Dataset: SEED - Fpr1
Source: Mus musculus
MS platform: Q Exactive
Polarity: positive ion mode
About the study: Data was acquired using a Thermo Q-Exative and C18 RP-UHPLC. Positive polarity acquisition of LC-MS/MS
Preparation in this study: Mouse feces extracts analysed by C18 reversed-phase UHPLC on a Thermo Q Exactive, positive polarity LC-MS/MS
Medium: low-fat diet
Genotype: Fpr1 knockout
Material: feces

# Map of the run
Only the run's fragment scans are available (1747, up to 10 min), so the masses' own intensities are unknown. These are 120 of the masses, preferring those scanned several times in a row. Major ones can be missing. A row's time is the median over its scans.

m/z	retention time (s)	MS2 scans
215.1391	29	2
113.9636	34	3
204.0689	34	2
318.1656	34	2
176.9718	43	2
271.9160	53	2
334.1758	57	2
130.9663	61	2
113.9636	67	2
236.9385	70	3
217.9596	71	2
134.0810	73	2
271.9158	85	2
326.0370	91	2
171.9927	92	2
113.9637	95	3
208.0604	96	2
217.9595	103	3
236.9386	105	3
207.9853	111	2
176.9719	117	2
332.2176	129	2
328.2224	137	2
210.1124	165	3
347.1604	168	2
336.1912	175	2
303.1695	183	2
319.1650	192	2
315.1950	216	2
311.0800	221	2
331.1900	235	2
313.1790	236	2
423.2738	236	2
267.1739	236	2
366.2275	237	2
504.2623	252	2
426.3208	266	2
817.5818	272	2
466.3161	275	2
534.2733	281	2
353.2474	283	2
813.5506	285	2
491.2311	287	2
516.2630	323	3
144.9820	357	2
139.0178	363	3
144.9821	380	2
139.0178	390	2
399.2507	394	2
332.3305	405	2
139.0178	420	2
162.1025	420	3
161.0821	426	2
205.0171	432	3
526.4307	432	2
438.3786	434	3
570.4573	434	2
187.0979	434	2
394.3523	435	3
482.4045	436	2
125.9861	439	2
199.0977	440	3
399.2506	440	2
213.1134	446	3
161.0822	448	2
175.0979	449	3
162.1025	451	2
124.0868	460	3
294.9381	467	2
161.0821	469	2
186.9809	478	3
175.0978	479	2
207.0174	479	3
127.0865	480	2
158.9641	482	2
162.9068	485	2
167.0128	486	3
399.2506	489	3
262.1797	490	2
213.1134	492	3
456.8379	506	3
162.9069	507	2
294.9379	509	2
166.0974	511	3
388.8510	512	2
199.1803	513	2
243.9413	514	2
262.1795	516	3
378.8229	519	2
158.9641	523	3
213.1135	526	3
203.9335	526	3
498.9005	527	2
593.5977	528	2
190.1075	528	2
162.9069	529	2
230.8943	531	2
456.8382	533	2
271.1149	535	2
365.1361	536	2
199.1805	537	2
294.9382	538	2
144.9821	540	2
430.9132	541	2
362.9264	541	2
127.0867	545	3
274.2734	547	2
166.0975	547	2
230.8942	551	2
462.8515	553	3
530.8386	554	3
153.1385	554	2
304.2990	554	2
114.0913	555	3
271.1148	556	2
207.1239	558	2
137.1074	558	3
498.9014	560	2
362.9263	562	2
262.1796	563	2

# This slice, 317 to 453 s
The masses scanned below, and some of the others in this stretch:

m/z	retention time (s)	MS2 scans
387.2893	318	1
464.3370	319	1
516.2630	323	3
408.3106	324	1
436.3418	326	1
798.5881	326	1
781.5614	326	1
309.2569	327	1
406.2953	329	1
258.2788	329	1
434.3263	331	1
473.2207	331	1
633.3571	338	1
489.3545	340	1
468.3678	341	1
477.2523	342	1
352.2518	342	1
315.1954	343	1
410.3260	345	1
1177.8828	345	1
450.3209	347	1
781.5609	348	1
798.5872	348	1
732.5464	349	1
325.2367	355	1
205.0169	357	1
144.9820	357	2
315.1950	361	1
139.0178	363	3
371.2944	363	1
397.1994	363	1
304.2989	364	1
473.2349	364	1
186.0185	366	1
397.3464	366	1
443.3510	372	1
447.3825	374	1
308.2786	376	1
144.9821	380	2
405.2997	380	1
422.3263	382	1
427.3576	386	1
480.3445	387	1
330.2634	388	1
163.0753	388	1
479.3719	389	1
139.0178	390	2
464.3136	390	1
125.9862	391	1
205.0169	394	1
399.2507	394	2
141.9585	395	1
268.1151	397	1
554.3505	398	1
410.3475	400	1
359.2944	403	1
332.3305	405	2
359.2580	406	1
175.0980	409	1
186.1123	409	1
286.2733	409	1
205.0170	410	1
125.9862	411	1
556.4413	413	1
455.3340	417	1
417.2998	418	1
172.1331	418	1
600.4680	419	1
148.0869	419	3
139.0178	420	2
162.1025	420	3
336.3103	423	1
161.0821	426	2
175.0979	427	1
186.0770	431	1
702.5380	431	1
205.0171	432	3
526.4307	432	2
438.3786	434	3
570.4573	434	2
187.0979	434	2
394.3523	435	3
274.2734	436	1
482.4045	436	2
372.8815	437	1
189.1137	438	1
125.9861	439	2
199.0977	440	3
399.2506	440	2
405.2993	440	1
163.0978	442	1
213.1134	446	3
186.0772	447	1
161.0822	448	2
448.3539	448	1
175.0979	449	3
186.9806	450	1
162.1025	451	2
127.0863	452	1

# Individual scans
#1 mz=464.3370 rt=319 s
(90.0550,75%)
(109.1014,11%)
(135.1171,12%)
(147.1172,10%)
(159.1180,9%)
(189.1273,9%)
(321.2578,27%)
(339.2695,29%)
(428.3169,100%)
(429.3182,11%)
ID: C27H45NO5, [M+H]+: Ala-DCA or an isomer (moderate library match). CC(NC(=O)CCC(C)C1CCC2C3CCC4CC(O)CCC4(C)C3CC(O)C12C)C(=O)O Ambiguous: Alanine conjugated chenodeoxycholic acid (CC(NC(=O)CCC(C)C1CCC2C3C(O)CC4CC(O)CCC4(C)C3CCC12C)C(=O)O) fits too.
Peak assignments: 90.0550 C3H8NO2+; 109.1014 C8H13+; 135.1171 C10H15+; 147.1172 C11H15+; 321.2578 C24H33+; 428.3169 C27H42NO3+ loss of 2 H2O

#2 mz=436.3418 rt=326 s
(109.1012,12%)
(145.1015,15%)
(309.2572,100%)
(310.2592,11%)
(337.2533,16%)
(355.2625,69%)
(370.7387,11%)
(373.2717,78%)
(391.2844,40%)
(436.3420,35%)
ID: C26H46NO4+; most likely C26H42O4 as [M+NH4]+. No structure assigned. (p = 0.87).
Candidates for C26H42O4 [M+NH4]+, with the chance of each: CCOC(=O)CCC(C)C1CCC2C3CCC4CC(O)CCC4(C)C3CC(=O)C12C (in silico), p=0.13; COC(=O)CCC(C)C1CCC2C3CCC4CC(OC)CCC4(C)C3CC(=O)C12C, p=0.06; not listed, p=0.81
Peak assignments: 109.1012 C8H13+; 145.1015 C11H13+; 309.2572 C23H33+; 337.2533 C24H33O+; 355.2625 C24H35O2+; 391.2844 C24H39O4+ loss of C2H7N; 436.3420 C26H46NO4+ precursor

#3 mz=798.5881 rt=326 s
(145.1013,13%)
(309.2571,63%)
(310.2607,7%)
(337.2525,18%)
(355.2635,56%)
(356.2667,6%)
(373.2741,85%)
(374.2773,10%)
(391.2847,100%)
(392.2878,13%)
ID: Likely 12-Ketolithocholic acid, CC(CCC(=O)O)C1CCC2C3CCC4CC(O)CCC4(C)C3CC(=O)C12C or a close isomer (C24H38O4, [2M+NH4]+). Another ion of the same compound would help confirm this. (p = 0.73).
Peak assignments: 145.1013 C11H13+; 309.2571 C23H33+; 337.2525 C24H33O+; 355.2635 C24H35O2+; 373.2741 C24H37O3+; 391.2847 C24H39O4+

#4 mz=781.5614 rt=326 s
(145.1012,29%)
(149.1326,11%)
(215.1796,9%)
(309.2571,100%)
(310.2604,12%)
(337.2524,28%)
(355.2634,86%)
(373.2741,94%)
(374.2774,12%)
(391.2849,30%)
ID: Comes out with scan 3, and the two masses fit one molecule, C24H38O4, as [2M+NH4]+ there and [2M+H]+ here. So this ion is probably C48H77O8+.
Peak assignments: 145.1012 C11H13+; 149.1326 C11H17+; 215.1796 C16H23+; 309.2571 C23H33+; 337.2524 C24H33O+; 355.2634 C24H35O2+; 373.2741 C24H37O3+; 391.2849 C24H39O4+

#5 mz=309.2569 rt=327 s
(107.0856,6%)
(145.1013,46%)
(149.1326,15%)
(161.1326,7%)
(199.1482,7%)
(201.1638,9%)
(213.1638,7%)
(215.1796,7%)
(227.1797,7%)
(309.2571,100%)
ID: The ion is C23H33+. Possibly formed in the source. (p = 0.97).
Peak assignments: 107.0856 C8H11+; 145.1013 C11H13+; 149.1326 C11H17+; 161.1326 C12H17+; 199.1482 C15H19+; 201.1638 C15H21+; 213.1638 C16H21+ loss of C7H12; 215.1796 C16H23+ loss of C7H10; 227.1797 C17H23+ loss of C6H10; 309.2571 C23H33+ precursor

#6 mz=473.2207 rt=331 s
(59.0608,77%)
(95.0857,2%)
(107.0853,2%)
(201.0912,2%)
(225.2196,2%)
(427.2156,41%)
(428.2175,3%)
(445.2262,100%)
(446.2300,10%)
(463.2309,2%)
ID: Mass differences fit CO to 445.2262, CH2O2 to 427.2156. By mass alone: 59.0608 C2H7N2+. Tentative formulas, best first: C32H29N2O2+ 0.13.

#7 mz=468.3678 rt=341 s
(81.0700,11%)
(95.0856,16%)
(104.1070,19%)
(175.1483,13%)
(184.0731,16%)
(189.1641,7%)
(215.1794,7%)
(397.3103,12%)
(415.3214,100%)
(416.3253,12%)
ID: The ion is C27H50NO5+. (p = 1.00).
Peak assignments: 81.0700 C6H9+; 95.0856 C7H11+; 175.1483 C13H19+; 189.1641 C14H21+; 215.1794 C16H23+; 397.3103 C27H41O2+; 415.3214 C27H43O3+ loss of 2 H2O + NH3

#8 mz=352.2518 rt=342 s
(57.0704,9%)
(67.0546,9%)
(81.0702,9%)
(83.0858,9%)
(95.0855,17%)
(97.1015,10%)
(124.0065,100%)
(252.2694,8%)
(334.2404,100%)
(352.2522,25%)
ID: C17H38NO4S+; most likely C17H37NO4S as [M+H]+. No structure assigned. (p = 0.97).
Peak assignments: 57.0704 C4H9+; 67.0546 C5H7+; 81.0702 C6H9+; 83.0858 C6H11+; 95.0855 C7H11+; 97.1015 C7H13+; 124.0065 C2H6NO3S+; 252.2694 C17H34N+; 334.2404 C17H36NO3S+ loss of H2O; 352.2522 C17H38NO4S+ precursor

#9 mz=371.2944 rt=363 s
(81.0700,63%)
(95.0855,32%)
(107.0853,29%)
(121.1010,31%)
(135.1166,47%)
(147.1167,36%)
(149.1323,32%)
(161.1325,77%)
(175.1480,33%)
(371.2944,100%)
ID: Likely Methyl Deoxycholate, COC(=O)CCC(C)C1CCC2C3CCC4CC(O)CCC4(C)C3CC(O)C12C or a close isomer (C25H42O4, [M+H-2H2O]+). (p = 0.83). Likely class: Steroids and steroid derivatives.
Candidates, with the chance of each: Methyl Deoxycholate, COC(=O)CCC(C)C1CCC2C3CCC4CC(O)CCC4(C)C3CC(O)C12C as [M+H-2H2O]+, p=0.48; COC(=O)CCC(C)C1CCC2C3C(O)CC4CC(O)CCC4(C)C3CCC12C as [M+H-2H2O]+, p=0.06; COC(=O)CCC(C)C1CCC2C3CCC4C=CCCC4(C)C3CC(O)C12C as [M+H-H2O]+, p=0.05; COC(=O)CCC(C)C1CCC2C3CCC4CC(O)CCC4(C)C3C(O)CC12C as [M+H-2H2O]+, p=0.05; CC(CCC(=O)O)C1(C)CCC2C3C(O)CC4CC(O)CCC4(C)C3CCC21C as [M+H-2H2O]+, p=0.03; not listed, p=0.33
Peak assignments: 81.0700 C6H9+; 95.0855 C7H11+; 107.0853 C8H11+; 121.1010 C9H13+; 135.1166 C10H15+; 147.1167 C11H15+; 149.1323 C11H17+; 161.1325 C12H17+; 175.1480 C13H19+; 371.2944 C25H39O2+ precursor

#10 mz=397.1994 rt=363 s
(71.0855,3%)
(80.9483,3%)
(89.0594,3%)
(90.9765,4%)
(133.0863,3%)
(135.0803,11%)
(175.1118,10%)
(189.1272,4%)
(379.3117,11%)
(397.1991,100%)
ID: By mass alone: 135.0803 C9H11O+, 133.0863 C6H13O3+, 89.0594 C4H9O2+, 71.0855 C5H11+. Often a marker: 133.0863 (polyethylene glycol unit), 89.0594 (polyethylene glycol unit); isomers are possible.

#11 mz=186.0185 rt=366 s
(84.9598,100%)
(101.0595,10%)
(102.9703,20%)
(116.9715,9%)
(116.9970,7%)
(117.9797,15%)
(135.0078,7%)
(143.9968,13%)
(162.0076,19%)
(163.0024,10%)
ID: Reads as calcium adduct ion (CaC4H8N3O3+). (p = 0.61)

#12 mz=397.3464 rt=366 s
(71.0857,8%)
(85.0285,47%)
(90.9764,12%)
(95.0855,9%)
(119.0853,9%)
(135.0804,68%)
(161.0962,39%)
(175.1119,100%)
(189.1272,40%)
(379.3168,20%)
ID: The ion is C28H45O+. A better scan would help confirm this. (p = 0.92).
Candidates, with the chance of each: CC(C)=CCCC(C)CCCC(C)=CCCC1(C)CCc2cc(C)cc(C)c2O1 as [M+H]+, p=0.12; CC(=CCCC1(C)CCc2cc(O)c(C)c(C)c2O1)CCCC(C)CCCC(C)C as [M+H-H2O]+, p=0.04; not listed, p=0.84
Peak assignments: 71.0857 C5H11+; 95.0855 C7H11+; 119.0853 C9H11+; 135.0804 C9H11O+; 161.0962 C11H13O+; 175.1119 C12H15O+; 189.1272 C13H17O+

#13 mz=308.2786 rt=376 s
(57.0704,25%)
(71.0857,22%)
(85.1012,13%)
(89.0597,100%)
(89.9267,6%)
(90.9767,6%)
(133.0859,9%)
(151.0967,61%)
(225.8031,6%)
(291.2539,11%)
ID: C16H38NO4+; most likely C16H34O4 as [M+NH4]+. No structure assigned. (p = 0.97).
Candidates for C16H34O4 [M+NH4]+, with the chance of each: 2-[2-(2-decoxyethoxy)ethoxy]ethanol, CCCCCCCCCCOCCOCCOCCO, p=0.49; 2-[2-[2-(8-methylnonoxy)ethoxy]ethoxy]ethanol, CC(C)CCCCCCCOCCOCCOCCO, p=0.14; 2-[2-[2-(3-methylnonoxy)ethoxy]ethoxy]ethanol, CCCCCCC(C)CCOCCOCCOCCO, p=0.06; 2-[2-[2-(7-methylnonoxy)ethoxy]ethoxy]ethanol, CCC(C)CCCCCCOCCOCCOCCO, p=0.04; not listed, p=0.27
Peak assignments: 57.0704 C4H9+; 71.0857 C5H11+; 85.1012 C6H13+; 151.0967 C6H15O4+; 291.2539 C16H35O4+ loss of NH3

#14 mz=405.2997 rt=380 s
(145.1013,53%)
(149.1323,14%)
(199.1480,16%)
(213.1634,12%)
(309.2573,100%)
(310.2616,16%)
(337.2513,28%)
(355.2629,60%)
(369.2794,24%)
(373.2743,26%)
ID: Putatively methyl (3alpha)-3-hydroxy-12-oxocholan-24-oate (C25H40O4, [M+H]+): COC(=O)CCC(C)C1CCC2C3CCC4CC(O)CCC4(C)C3CC(=O)C12C.
Peak assignments: 145.1013 C11H13+; 149.1323 C11H17+; 199.1480 C15H19+; 213.1634 C16H21+; 309.2573 C23H33+; 355.2629 C24H35O2+; 369.2794 C25H37O2+ loss of 2 H2O; 373.2743 C24H37O3+ loss of CH4O

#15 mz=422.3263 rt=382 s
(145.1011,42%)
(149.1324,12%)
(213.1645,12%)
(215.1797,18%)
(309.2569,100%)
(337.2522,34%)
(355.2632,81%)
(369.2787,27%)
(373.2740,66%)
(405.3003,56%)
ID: Elutes with scan 14, and together they fit one molecule, C25H40O4, as [M+H]+ there and [M+NH4]+ here. So this ion is probably C25H44NO4+.
Peak assignments: 145.1011 C11H13+; 149.1324 C11H17+; 213.1645 C16H21+; 215.1797 C16H23+; 309.2569 C23H33+; 337.2522 C24H33O+; 355.2632 C24H35O2+; 369.2787 C25H37O2+ loss of 2 H2O + NH3; 373.2740 C24H37O3+; 405.3003 C25H41O4+ loss of NH3

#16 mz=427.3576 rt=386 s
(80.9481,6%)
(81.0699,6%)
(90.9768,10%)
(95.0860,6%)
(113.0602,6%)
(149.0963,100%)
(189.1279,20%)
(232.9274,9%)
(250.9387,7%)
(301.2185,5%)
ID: C29H47O2+; most likely C29H46O2 as [M+H]+. No structure assigned. (p = 0.81).
Candidates for C29H46O2 [M+H]+, with the chance of each: CC(C)=CCCC(C)=CCCC(C)CCCC1(C)CCc2c(C)c(O)c(C)c(C)c2O1, p=0.14; CC(=CCCC1(C)CCc2c(C)cc(C)c(C)c2O1)CCC=C(C)CCCC(C)CO (in silico), p=0.09; not listed, p=0.77
Peak assignments: 81.0699 C6H9+; 95.0860 C7H11+; 113.0602 C6H9O2+; 149.0963 C10H13O+; 189.1279 C13H17O+

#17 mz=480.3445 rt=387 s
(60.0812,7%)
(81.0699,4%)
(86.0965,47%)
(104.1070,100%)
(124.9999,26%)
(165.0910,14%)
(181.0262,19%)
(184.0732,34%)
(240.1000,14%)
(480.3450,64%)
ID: The ion is C24H51NO6P+. (p = 1.00).
Peak assignments: 60.0812 C3H10N+; 81.0699 C6H9+; 86.0965 C5H12N+; 104.1070 C5H14NO+; 124.9999 C2H6O4P+; 165.0910 C10H13O2+; 181.0262 C5H10O5P+; 184.0732 C5H15NO4P+; 240.1000 C8H19NO5P+; 480.3450 C24H51NO6P+ precursor

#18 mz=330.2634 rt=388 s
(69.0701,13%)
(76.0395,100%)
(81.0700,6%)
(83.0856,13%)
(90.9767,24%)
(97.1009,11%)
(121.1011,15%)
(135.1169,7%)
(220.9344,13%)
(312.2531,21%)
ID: 3-hydroxyhexadecanoyl glycine, C18H35NO4, [M+H]+, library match (level 2). SMILES CCCCCCCCCCCCCC(O)CC(=O)NCC(=O)O The spectrum does not place double bonds or branches.
Peak assignments: 69.0701 C5H9+; 76.0395 C2H6NO2+; 81.0700 C6H9+; 83.0856 C6H11+; 97.1009 C7H13+; 121.1011 C9H13+; 135.1169 C10H15+; 312.2531 C18H34NO3+ loss of H2O

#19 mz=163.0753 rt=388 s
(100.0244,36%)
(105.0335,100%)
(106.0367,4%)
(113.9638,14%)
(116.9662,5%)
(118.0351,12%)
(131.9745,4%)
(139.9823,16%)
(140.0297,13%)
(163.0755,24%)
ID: The ion is C10H11O2+. (p = 0.94).
Peak assignments: 105.0335 C7H5O+ loss of C3H6O; 163.0755 C10H11O2+ precursor

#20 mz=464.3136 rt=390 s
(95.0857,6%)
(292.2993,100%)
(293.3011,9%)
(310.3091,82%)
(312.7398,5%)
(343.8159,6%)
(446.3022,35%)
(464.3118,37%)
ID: Lipid LPE O-18:2 (C23H46NO6P, [M+H]+); chains and positions are not fixed. (p = 0.94).
Peak assignments: 95.0857 C7H11+; 292.2993 C20H38N+; 446.3022 C23H45NO5P+ loss of H2O; 464.3118 C23H47NO6P+ precursor

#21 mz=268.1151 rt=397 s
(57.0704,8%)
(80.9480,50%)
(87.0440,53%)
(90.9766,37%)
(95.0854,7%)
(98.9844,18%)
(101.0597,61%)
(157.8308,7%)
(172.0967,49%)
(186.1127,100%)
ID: By mass alone: 172.0967 C8H14NO3+, 101.0597 C5H9O2+, 95.0854 C7H11+, 87.0440 C4H7O2+, 57.0704 C4H9+. Tentative formulas, best first: C11H19NNaO5+ 0.09.

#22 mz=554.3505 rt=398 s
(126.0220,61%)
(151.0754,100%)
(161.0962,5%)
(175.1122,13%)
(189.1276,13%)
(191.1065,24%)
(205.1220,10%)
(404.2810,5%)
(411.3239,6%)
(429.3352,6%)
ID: C30H52NO6S+; most likely C30H51NO6S as [M+H]+. No structure assigned. (p = 0.96).
Candidates for C30H51NO6S [M+H]+, with the chance of each: Cc1c(O)cc2c(c1C)OC(C)(CCCC(C)CCCC(C)CCCC(C)C(=O)NCCS(=O)(=O)O)CC2 (in silico), p=0.20; not listed, p=0.80
Peak assignments: 126.0220 C2H8NO3S+; 151.0754 C9H11O2+; 161.0962 C11H13O+; 175.1122 C12H15O+; 189.1276 C13H17O+; 191.1065 C12H15O2+; 205.1220 C13H17O2+; 429.3352 C28H45O3+

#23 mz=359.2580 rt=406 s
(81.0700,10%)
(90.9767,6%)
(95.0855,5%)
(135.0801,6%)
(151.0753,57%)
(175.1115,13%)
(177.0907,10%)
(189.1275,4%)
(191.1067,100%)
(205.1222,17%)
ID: The ion is C23H35O3+. (p = 1.00).
Peak assignments: 81.0700 C6H9+; 95.0855 C7H11+; 135.0801 C9H11O+; 151.0753 C9H11O2+; 175.1115 C12H15O+; 177.0907 C11H13O2+; 189.1275 C13H17O+; 191.1067 C12H15O2+; 205.1222 C13H17O2+

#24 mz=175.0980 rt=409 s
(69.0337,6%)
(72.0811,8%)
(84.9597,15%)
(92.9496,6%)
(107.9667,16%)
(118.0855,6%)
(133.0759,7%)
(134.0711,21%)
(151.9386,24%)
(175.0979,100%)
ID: Tentative composition C9H11N4+. This spectrum alone may not be enough to confirm it.

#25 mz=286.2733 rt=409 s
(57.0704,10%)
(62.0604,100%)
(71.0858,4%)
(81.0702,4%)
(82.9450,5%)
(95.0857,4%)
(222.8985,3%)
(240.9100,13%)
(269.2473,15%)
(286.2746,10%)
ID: N-acylethanolamine; NAE 15:0; C17H35NO2; [M+H]+.
Peak assignments: 57.0704 C4H9+; 62.0604 C2H8NO+; 95.0857 C7H11+; 269.2473 C17H33O2+ loss of NH3; 286.2746 C17H36NO2+ precursor

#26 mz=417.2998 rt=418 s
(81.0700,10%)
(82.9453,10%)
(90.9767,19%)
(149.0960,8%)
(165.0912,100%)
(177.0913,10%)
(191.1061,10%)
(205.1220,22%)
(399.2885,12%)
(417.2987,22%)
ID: C26H41O4+; most likely C26H40O4 as [M+H]+. No structure assigned. (p = 0.82).
Candidates for C26H40O4 [M+H]+, with the chance of each: CC(=CCCCCC(C)C(=O)O)CCCC1(C)CCc2c(C)c(O)c(C)c(C)c2O1, p=0.08; CC(=CCCC(C)CCCC1(C)CCc2c(C)c(O)c(C)c(C)c2O1)CCC(=O)O (in silico), p=0.05; not listed, p=0.87
Peak assignments: 81.0700 C6H9+; 149.0960 C10H13O+; 165.0912 C10H13O2+; 177.0913 C11H13O2+; 191.1061 C12H15O2+; 205.1220 C13H17O2+; 399.2885 C26H39O3+ loss of H2O; 417.2987 C26H41O4+ precursor

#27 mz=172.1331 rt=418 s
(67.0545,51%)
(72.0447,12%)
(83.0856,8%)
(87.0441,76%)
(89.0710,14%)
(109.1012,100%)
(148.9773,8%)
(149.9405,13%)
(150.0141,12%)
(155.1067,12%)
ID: The ion is C9H18NO2+. Possibly formed in the source. (p = 1.00).
Peak assignments: 67.0545 C5H7+; 83.0856 C6H11+ loss of C3H7NO2; 87.0441 C4H7O2+ loss of C5H11N; 109.1012 C8H13+ loss of CH5NO2; 155.1067 C9H15O2+ loss of NH3

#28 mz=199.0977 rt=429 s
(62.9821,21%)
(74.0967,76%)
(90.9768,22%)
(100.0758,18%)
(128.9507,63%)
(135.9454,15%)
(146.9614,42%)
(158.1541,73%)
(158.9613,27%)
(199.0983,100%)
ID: Unassigned.

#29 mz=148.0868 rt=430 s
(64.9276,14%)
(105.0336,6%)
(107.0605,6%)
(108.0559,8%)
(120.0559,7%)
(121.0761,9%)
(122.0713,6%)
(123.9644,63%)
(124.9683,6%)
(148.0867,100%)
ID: Tentative composition C8H10N3+.

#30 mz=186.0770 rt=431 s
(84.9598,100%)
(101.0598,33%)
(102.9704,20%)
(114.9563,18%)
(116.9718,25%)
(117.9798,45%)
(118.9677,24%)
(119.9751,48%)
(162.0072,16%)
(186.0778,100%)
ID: Likely inorganic or metal-containing ion. (p = 0.80)

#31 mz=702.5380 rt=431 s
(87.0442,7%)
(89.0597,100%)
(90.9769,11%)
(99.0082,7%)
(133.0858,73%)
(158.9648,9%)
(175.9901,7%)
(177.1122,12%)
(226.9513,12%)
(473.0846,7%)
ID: Tentatively CCCCCCCCCCCCCOCCOCCOCCOCCOCCOCCOCCOCCOCCOCCOCCO or a related isomer (C35H72O12, [M+NH4]+). (p = 0.59).
Peak assignments: 87.0442 C4H7O2+; 89.0597 C4H9O2+; 99.0082 C4H3O3+; 133.0858 C6H13O3+; 177.1122 C8H17O4+

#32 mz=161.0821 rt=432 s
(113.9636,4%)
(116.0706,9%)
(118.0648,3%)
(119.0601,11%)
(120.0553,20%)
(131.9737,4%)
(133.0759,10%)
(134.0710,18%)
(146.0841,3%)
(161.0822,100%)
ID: The ion is C8H9N4+. (p = 1.00).
Peak assignments: 119.0601 C7H7N2+ loss of CH2N2; 120.0553 C6H6N3+ loss of C2H3N; 134.0710 C7H8N3+ loss of HCN; 161.0822 C8H9N4+ precursor

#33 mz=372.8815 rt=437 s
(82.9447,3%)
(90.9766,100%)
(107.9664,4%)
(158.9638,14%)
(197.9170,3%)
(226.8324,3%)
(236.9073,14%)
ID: Likely inorganic or metal-containing ion. (p = 0.80)

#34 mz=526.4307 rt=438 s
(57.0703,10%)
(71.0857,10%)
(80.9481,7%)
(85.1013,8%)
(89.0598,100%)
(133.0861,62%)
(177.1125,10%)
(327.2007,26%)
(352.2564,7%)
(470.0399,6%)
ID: C27H60NO8+; most likely C27H56O8 as [M+NH4]+. No structure assigned. (p = 0.95).
Candidates for C27H56O8 [M+NH4]+, with the chance of each: CCCCCCCCCCCCCOCCOCCOCCOCCOCCOCCOCCO, p=0.19; CCCCCCCCCCCC(C)OCCOCCOCCOCCOCCOCCOCCO (in silico), p=0.10; not listed, p=0.71
Peak assignments: 57.0703 C4H9+; 71.0857 C5H11+; 85.1013 C6H13+; 327.2007 C14H31O8+

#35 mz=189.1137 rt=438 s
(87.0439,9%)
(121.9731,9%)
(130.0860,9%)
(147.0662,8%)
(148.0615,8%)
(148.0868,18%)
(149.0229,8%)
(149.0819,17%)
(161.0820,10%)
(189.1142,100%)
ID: Tentative composition C10H13N4+. Another ion of the same compound would help confirm this.

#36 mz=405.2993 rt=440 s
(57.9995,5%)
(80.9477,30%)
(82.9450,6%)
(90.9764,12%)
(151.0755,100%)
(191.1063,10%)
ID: The ion is C25H41O4+. (p = 0.94).
Candidates for C25H40O4 [M+H]+, with the chance of each: 11'-Carboxy-gamma-chromanol, Cc1c(O)cc2c(c1C)OC(C)(CCCC(C)CCCC(C)CCC(=O)O)CC2, p=0.21; not listed, p=0.79
Peak assignments: 151.0755 C9H11O2+; 191.1063 C12H15O2+

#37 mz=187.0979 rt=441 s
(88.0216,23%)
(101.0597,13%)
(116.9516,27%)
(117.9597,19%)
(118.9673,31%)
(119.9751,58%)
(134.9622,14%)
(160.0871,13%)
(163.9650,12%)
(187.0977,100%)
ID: Likely inorganic or metal-containing ion. A better scan would help confirm this. (p = 0.78)

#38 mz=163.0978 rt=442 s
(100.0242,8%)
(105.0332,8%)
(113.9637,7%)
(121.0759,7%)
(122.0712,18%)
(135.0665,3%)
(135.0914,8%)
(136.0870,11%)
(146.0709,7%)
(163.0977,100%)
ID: The ion is C8H11N4+. (p = 0.97).
Peak assignments: 121.0759 C7H9N2+ loss of CH2N2; 122.0712 C6H8N3+ loss of C2H3N; 135.0665 C6H7N4+ loss of C2H4; 136.0870 C7H10N3+ loss of HCN; 146.0709 C8H8N3+ loss of NH3; 163.0977 C8H11N4+ precursor

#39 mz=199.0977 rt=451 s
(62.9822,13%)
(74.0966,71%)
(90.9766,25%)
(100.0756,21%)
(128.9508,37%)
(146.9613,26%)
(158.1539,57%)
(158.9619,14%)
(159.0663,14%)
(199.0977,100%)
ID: By mass alone: 159.0663 C8H7N4+.

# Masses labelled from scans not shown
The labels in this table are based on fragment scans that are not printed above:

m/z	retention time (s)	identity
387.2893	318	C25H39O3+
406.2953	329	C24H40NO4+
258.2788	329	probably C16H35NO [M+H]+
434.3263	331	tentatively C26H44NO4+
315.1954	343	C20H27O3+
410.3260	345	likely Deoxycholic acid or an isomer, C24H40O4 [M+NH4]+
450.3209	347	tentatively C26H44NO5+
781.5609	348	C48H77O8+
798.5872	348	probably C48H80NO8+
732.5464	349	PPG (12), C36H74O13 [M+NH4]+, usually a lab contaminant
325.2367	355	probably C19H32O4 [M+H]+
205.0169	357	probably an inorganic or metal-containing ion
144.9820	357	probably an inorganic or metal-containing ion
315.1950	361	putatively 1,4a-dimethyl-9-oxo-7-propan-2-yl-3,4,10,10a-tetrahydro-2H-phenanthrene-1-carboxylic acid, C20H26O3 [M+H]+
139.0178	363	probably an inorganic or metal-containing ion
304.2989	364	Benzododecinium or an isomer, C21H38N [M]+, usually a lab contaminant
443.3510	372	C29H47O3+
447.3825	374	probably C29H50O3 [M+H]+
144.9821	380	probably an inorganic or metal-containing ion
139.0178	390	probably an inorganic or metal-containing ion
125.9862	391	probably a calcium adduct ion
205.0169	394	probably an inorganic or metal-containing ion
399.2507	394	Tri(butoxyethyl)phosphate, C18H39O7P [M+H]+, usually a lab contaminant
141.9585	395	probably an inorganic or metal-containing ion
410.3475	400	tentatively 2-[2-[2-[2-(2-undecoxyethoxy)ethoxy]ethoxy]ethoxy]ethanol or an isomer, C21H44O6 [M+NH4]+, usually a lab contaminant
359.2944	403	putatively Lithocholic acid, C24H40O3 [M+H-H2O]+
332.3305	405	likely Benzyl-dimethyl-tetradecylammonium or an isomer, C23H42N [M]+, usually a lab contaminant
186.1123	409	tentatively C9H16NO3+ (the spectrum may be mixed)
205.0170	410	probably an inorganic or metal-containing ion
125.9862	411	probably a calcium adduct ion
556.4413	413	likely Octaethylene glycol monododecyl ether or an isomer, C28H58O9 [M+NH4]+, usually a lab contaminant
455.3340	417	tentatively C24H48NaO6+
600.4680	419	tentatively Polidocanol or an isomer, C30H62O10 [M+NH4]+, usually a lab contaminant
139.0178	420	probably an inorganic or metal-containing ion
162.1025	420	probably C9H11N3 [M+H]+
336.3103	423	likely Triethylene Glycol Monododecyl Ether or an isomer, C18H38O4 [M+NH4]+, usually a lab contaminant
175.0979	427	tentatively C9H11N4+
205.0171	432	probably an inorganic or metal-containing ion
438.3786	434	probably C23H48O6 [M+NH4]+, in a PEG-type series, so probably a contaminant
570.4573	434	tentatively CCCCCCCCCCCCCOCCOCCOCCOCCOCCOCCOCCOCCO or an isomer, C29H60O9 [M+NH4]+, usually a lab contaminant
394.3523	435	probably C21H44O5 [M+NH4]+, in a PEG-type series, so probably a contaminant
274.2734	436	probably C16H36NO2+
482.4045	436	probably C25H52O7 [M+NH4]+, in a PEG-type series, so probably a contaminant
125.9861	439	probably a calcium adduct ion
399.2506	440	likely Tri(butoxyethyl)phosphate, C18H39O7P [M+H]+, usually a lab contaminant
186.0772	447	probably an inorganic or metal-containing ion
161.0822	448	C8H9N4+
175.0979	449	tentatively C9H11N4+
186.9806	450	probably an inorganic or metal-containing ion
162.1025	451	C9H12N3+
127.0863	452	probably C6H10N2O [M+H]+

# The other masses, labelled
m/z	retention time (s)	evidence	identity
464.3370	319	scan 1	tentatively Ala-DCA or an isomer, C27H45NO5 [M+H]+
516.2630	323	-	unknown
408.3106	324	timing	probably [M+NH4]+ of the molecule that gives 798.5881 (likely 12-Ketolithocholic acid or an isomer)
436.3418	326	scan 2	probably C26H42O4 [M+NH4]+
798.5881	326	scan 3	likely 12-Ketolithocholic acid or an isomer, C24H38O4 [2M+NH4]+
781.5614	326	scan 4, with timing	probably [2M+H]+ of the molecule that gives 798.5881 (likely 12-Ketolithocholic acid or an isomer)
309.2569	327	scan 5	probably C23H33+
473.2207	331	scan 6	unknown
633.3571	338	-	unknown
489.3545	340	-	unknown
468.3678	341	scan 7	C27H50NO5+
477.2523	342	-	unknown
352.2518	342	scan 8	probably C17H37NO4S [M+H]+
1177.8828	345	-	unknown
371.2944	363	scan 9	likely Methyl Deoxycholate or an isomer, C25H42O4 [M+H-2H2O]+
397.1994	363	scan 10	unknown
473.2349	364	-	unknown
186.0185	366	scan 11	probably a calcium adduct ion
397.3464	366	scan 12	probably C28H45O+
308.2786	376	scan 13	probably C16H34O4 [M+NH4]+
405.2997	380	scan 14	putatively methyl (3alpha)-3-hydroxy-12-oxocholan-24-oate, C25H40O4 [M+H]+
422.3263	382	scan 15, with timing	probably [M+NH4]+ of the molecule that gives 405.2997 (C25H40O4)
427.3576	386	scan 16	probably C29H46O2 [M+H]+
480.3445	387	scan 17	C24H51NO6P+
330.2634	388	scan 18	putatively 3-hydroxyhexadecanoyl glycine or an isomer, C18H35NO4 [M+H]+
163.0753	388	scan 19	C10H11O2+
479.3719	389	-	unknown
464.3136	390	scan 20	LPE O-18:2, C23H46NO6P [M+H]+
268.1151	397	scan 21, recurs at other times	unknown (perhaps background, or a peak's tail)
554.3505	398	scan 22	probably C30H51NO6S [M+H]+
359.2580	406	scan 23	C23H35O3+
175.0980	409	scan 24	tentatively C9H11N4+
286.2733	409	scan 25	NAE 15:0, C17H35NO2 [M+H]+
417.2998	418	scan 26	probably C26H40O4 [M+H]+
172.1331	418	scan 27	C9H18NO2+
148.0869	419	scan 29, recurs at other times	tentatively C8H10N3+ (perhaps background, or a peak's tail)
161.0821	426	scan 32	C8H9N4+
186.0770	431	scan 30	probably an inorganic or metal-containing ion
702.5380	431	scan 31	tentatively CCCCCCCCCCCCCOCCOCCOCCOCCOCCOCCOCCOCCOCCOCCOCCO or an isomer, C35H72O12 [M+NH4]+, usually a lab contaminant
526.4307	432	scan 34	probably C27H56O8 [M+NH4]+, in a PEG-type series, so probably a contaminant
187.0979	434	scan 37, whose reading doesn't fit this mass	unknown
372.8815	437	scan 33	probably an inorganic or metal-containing ion
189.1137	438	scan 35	tentatively C10H13N4+
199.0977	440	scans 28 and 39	unknown
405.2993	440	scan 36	C25H41O4+
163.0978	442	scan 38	C8H11N4+
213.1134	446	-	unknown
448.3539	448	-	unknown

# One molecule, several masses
- At 326 s, 3 masses probably come from one molecule, likely 12-Ketolithocholic acid or an isomer (C24H38O4): 798.5881 [2M+NH4]+, 408.3106 [M+NH4]+ and 781.5614 [2M+H]+.
- At 380 s, 2 masses probably come from one molecule, putatively methyl (3alpha)-3-hydroxy-12-oxocholan-24-oate (C25H40O4): 405.2997 [M+H]+ and 422.3263 [M+NH4]+.